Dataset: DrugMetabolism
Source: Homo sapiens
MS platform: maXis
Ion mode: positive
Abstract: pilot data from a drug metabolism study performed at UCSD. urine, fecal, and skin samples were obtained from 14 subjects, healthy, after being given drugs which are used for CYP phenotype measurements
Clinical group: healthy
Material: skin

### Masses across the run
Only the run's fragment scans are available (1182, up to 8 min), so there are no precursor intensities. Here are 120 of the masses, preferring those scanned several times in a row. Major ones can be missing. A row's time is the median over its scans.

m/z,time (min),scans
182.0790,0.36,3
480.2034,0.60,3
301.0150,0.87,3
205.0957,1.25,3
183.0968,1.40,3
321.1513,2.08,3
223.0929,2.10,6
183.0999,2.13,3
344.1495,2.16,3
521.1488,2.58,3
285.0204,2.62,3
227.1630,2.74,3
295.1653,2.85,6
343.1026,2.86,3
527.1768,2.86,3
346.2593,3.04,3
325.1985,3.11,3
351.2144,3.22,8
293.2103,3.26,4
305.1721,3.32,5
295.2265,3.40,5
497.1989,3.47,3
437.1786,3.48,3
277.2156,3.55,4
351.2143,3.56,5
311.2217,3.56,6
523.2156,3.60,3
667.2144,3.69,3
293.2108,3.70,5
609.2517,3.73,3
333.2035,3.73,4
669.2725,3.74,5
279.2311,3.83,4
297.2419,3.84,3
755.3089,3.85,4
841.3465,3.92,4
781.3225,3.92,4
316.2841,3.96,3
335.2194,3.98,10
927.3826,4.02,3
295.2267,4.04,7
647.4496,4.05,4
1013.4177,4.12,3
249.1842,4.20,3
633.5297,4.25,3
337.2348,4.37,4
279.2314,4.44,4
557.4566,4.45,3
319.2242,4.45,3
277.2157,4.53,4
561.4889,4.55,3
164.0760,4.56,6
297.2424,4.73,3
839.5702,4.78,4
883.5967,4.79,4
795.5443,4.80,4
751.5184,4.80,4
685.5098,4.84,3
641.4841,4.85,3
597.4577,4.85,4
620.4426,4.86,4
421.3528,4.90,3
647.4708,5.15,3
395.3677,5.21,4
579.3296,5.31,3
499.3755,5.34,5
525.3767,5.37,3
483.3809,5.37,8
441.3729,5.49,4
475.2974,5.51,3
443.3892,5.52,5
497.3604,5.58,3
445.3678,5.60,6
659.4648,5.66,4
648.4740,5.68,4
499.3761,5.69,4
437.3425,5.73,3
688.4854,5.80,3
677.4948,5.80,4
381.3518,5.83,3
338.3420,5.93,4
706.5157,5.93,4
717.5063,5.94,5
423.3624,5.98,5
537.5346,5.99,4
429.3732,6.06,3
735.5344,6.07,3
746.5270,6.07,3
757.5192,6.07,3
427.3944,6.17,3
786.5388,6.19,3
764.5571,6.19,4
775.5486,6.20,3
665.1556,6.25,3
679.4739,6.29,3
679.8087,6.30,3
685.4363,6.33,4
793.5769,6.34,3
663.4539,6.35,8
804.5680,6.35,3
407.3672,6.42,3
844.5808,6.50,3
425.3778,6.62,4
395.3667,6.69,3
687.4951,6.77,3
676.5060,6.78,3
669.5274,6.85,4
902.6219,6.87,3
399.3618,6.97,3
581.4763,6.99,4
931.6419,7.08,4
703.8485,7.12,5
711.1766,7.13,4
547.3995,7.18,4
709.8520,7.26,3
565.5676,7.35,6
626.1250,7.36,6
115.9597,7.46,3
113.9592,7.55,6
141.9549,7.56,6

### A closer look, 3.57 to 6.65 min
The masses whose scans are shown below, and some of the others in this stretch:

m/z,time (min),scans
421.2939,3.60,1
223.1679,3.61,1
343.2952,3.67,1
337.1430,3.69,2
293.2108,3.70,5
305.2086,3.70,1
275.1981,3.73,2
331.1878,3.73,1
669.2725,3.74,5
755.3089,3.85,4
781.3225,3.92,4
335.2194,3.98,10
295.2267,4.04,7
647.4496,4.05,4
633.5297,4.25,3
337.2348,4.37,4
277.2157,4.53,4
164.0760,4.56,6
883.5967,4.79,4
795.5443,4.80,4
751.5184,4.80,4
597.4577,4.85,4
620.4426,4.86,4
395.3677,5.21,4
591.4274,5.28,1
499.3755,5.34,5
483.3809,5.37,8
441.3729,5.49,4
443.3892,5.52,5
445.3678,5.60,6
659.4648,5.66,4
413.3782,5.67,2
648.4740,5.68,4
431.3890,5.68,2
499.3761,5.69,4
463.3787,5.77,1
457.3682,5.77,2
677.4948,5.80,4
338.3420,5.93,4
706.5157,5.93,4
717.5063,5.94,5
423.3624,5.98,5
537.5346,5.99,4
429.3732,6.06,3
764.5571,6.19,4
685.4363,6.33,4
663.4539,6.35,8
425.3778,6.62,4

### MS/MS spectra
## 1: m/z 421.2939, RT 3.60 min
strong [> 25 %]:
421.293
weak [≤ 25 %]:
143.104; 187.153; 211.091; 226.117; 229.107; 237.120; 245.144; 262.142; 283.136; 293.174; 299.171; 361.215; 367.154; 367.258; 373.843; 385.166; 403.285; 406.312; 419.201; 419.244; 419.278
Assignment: Neutral losses: H2O to 403.285, 3 H2O to 367.258.

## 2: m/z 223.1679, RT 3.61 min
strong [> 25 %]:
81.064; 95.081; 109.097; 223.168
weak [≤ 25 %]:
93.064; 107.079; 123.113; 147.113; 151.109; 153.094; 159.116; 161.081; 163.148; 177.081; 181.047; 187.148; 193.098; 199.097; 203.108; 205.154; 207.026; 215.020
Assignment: Tentative composition C14H23O2+.

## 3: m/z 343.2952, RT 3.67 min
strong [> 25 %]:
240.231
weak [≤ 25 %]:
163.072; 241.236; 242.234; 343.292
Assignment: The ion is C19H39N2O3+.
Peak formulas, by exact mass:
m/z 343.292 C19H39N2O3+ (precursor)
m/z 240.231 C15H30NO+

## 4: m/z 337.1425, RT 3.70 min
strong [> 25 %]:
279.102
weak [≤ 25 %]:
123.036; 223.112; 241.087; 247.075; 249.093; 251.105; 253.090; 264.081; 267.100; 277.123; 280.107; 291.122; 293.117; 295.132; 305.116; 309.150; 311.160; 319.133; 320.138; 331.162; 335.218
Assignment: The ion is C21H21O4+.
Peak formulas, by exact mass:
m/z 319.133 C21H19O3+ (loss of H2O)
m/z 309.150 C20H21O3+ (loss of CO)
m/z 295.132 C19H19O3+ (loss of C2H2O)
m/z 279.102 C18H15O3+ (loss of C3H6O)
m/z 267.100 C17H15O3+ (loss of C4H6O)
m/z 251.105 C17H15O2+ (loss of C4H6O2)
m/z 241.087 C15H13O3+ (loss of C6H8O)
Possible structures for C21H20O4 [M+H]+ (probability):
Danshenol A, CC(=O)CC1(O)C(=O)C2=C(OCC2C)c2ccc3c(C)cccc3c21, p=18%
not listed, p=82%

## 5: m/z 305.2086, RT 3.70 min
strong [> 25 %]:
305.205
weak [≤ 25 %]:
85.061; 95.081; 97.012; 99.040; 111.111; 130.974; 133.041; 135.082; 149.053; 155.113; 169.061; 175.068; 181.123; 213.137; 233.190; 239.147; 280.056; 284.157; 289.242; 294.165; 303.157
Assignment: The ion is C17H30NaO3+. Another ion of the same compound would help confirm this.

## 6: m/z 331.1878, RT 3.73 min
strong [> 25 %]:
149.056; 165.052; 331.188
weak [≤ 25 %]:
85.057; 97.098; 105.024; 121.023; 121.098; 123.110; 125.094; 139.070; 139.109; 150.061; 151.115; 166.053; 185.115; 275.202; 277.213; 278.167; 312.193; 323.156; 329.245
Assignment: Tentative composition C20H27O4+. A better scan would help confirm this. Some main peaks are unassigned, so the spectrum may be mixed.

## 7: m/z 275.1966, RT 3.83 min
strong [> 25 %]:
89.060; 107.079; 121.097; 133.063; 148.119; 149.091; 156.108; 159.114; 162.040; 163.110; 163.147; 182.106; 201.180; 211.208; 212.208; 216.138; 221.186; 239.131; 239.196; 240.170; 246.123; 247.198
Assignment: By mass alone: 89.060 C4H9O2+.

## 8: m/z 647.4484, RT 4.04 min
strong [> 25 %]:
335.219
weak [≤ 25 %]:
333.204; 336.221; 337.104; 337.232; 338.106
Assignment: The ion is C36H64NaO8+.
Peak formulas, by exact mass:
m/z 337.232 C18H34NaO4+

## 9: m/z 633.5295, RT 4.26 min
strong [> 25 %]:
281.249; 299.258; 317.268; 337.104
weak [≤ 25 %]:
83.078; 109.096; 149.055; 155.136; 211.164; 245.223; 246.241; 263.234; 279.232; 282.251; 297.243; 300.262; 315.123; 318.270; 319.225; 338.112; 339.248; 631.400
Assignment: The ion is C36H73O8+. Likely class: Fatty Acyls.
Peak formulas, by exact mass:
m/z 339.248 C20H35O4+
m/z 319.225 C20H31O3+
m/z 317.268 C18H37O4+
m/z 299.258 C18H35O3+
m/z 297.243 C18H33O3+
m/z 281.249 C18H33O2+
m/z 279.232 C18H31O2+
m/z 263.234 C18H31O+
m/z 245.223 C18H29+

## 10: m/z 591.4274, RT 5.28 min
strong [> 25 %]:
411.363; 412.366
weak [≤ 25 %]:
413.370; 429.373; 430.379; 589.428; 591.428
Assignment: Ion C35H59O7+, likely [M+H]+ of C35H58O7; structure open.
Peak formulas, by exact mass:
m/z 591.428 C35H59O7+ (precursor)
m/z 429.373 C29H49O2+
m/z 411.363 C29H47O+
Possible structures for C35H58O7 [M+H]+ (probability):
CCC(CCC(C)C1CCC2C3C(=O)C=C4CC(OC5OC(CO)C(O)C(O)C5O)CCC4(C)C3CCC12C)C(C)C, p=47%
not listed, p=53%

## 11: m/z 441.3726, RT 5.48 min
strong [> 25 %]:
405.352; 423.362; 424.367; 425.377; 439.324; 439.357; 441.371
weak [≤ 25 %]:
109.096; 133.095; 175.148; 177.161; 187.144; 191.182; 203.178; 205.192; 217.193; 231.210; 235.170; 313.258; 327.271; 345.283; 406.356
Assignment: The ion is C30H49O2+.
Peak formulas, by exact mass:
m/z 441.371 C30H49O2+ (precursor)
m/z 423.362 C30H47O+ (loss of H2O)
m/z 405.352 C30H45+ (loss of 2 H2O)
m/z 235.170 C15H23O2+
m/z 231.210 C17H27+
m/z 217.193 C16H25+
m/z 205.192 C15H25+
m/z 203.178 C15H23+
m/z 177.161 C13H21+
m/z 175.148 C13H19+

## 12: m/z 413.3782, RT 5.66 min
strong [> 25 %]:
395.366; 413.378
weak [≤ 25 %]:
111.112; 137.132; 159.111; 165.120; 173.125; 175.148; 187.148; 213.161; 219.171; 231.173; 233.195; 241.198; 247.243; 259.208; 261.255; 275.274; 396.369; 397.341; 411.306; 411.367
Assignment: The ion is C29H49O+.
Peak formulas, by exact mass:
m/z 413.378 C29H49O+ (precursor)
m/z 397.341 C28H45O+ (loss of CH4)
m/z 395.366 C29H47+ (loss of H2O)
m/z 275.274 C20H35+
m/z 261.255 C19H33+
m/z 247.243 C18H31+
m/z 231.173 C16H23O+
m/z 219.171 C15H23O+
m/z 213.161 C16H21+
m/z 187.148 C14H19+
m/z 175.148 C13H19+
m/z 137.132 C10H17+

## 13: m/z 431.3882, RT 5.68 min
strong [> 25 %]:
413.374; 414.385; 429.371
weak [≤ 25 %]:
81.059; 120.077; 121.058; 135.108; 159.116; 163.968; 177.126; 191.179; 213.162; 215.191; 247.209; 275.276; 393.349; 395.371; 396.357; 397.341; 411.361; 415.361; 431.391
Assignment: Tentative composition C29H51O2+.
Peak formulas, by exact mass:
m/z 431.391 C29H51O2+ (precursor)
m/z 413.374 C29H49O+ (loss of H2O)
m/z 397.341 C28H45O+
m/z 213.162 C16H21+
m/z 191.179 C14H23+
m/z 177.126 C12H17O+
m/z 159.116 C12H15+

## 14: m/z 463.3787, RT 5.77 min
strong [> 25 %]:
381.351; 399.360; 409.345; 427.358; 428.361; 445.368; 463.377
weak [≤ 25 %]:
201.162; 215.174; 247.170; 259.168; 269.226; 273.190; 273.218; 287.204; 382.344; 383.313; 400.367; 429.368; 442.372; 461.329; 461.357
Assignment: The ion is C29H51O4+.
Peak formulas, by exact mass:
m/z 463.377 C29H51O4+ (precursor)
m/z 445.368 C29H49O3+ (loss of H2O)
m/z 427.358 C29H47O2+ (loss of 2 H2O)
m/z 409.345 C29H45O+ (loss of 3 H2O)
m/z 399.360 C28H47O+ (loss of CH2O2 + H2O)
m/z 383.313 C23H43O4+ (loss of C6H8)
m/z 381.351 C28H45+
m/z 273.218 C19H29O+
m/z 247.170 C16H23O2+
m/z 201.162 C15H21+

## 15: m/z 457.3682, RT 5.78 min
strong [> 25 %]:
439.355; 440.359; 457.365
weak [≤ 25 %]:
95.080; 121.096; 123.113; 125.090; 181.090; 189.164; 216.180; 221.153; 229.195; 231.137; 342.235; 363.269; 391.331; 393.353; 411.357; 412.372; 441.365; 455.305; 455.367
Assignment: The ion is C30H49O3+.
Peak formulas, by exact mass:
m/z 457.365 C30H49O3+ (precursor)
m/z 439.355 C30H47O2+ (loss of H2O)
m/z 411.357 C29H47O+ (loss of CH2O2)
m/z 393.353 C29H45+ (loss of CH2O2 + H2O)
m/z 391.331 C29H43+
m/z 231.137 C15H19O2+
m/z 229.195 C17H25+
m/z 221.153 C14H21O2+
m/z 189.164 C14H21+
Possible structures for C30H48O3 [M+H]+ (probability):
Katonic acid, CC1(C(=O)O)CCC2(C)CCC3(C)C(=CCC4C5(C)CCC(O)C(C)(C)C5CCC43C)C2C1, p=7%
Polpunonic acid, CC1C(=O)CCC2C1(C)CCC1C2(C)CCC2(C)C3CC(C)(C(=O)O)CCC3(C)CCC12C, p=3%
not listed, p=90%

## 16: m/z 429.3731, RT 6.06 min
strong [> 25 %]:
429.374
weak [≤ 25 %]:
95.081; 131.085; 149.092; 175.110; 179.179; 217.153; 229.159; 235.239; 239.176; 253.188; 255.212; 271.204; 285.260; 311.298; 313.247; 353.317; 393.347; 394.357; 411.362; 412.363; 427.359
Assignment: The ion is C29H49O2+.
Peak formulas, by exact mass:
m/z 429.374 C29H49O2+ (precursor)
m/z 411.362 C29H47O+ (loss of H2O)
m/z 393.347 C29H45+ (loss of 2 H2O)
m/z 353.317 C26H41+ (loss of C3H8O2)
m/z 271.204 C19H27O+
m/z 255.212 C19H27+
m/z 235.239 C17H31+
m/z 229.159 C16H21O+
m/z 179.179 C13H23+
m/z 175.110 C12H15O+
m/z 131.085 C10H11+

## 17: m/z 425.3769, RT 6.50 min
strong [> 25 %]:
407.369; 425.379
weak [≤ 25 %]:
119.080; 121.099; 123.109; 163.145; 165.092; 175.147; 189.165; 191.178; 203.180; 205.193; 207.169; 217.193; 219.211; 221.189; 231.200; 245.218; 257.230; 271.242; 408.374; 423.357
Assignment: The ion is C30H49O+.
Peak formulas, by exact mass:
m/z 425.379 C30H49O+ (precursor)
m/z 407.369 C30H47+ (loss of H2O)
m/z 271.242 C20H31+
m/z 221.189 C15H25O+
m/z 219.211 C16H27+
m/z 217.193 C16H25+
m/z 205.193 C15H25+
m/z 203.180 C15H23+
m/z 191.178 C14H23+
m/z 189.165 C14H21+
m/z 175.147 C13H19+
m/z 121.099 C9H13+

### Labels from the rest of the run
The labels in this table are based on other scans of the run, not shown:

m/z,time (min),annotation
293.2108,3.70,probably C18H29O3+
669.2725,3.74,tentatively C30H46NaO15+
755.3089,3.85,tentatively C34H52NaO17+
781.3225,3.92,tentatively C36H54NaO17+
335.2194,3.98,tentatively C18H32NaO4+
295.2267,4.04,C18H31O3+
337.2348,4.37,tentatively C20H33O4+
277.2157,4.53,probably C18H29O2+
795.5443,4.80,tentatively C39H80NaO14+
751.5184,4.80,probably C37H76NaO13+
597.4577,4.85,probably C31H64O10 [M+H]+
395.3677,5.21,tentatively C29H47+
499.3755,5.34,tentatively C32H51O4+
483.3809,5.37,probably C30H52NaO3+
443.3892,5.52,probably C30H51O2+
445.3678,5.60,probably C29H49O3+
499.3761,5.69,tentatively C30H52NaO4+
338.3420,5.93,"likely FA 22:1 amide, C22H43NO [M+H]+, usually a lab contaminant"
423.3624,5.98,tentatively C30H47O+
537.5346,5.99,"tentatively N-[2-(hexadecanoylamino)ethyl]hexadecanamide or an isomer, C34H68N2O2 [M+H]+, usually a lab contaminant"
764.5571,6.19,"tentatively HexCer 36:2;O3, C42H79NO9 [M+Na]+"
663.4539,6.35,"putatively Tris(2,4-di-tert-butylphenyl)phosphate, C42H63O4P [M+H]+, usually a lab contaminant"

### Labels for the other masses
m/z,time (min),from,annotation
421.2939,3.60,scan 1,unknown
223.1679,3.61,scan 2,tentatively C14H23O2+
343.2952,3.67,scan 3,C19H39N2O3+
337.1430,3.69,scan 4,C21H21O4+
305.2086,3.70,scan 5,probably C17H30NaO3+
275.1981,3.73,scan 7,unknown
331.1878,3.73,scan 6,tentatively C20H27O4+ (the spectrum may be mixed)
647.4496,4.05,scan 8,C36H64NaO8+
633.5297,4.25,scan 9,C36H73O8+
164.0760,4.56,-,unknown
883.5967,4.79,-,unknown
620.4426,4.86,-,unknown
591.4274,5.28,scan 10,probably C35H58O7 [M+H]+
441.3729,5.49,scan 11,C30H49O2+
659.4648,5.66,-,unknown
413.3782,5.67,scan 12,C29H49O+
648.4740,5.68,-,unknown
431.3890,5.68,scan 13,tentatively C29H51O2+
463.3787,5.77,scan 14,C29H51O4+
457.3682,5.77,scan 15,C30H49O3+
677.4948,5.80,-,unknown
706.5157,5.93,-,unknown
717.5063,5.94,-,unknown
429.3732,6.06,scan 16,C29H49O2+
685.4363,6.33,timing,"probably [M+Na]+ of the molecule that gives 663.4539 (putatively Tris(2,4-di-tert-butylphenyl)phosphate), usually a lab contaminant"
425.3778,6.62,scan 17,C30H49O+

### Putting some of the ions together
- At 6.35 min, 2 masses probably come from one molecule, putatively Tris(2,4-di-tert-butylphenyl)phosphate (C42H63O4P), usually a lab contaminant: 663.4539 [M+H]+ and 685.4363 [M+Na]+.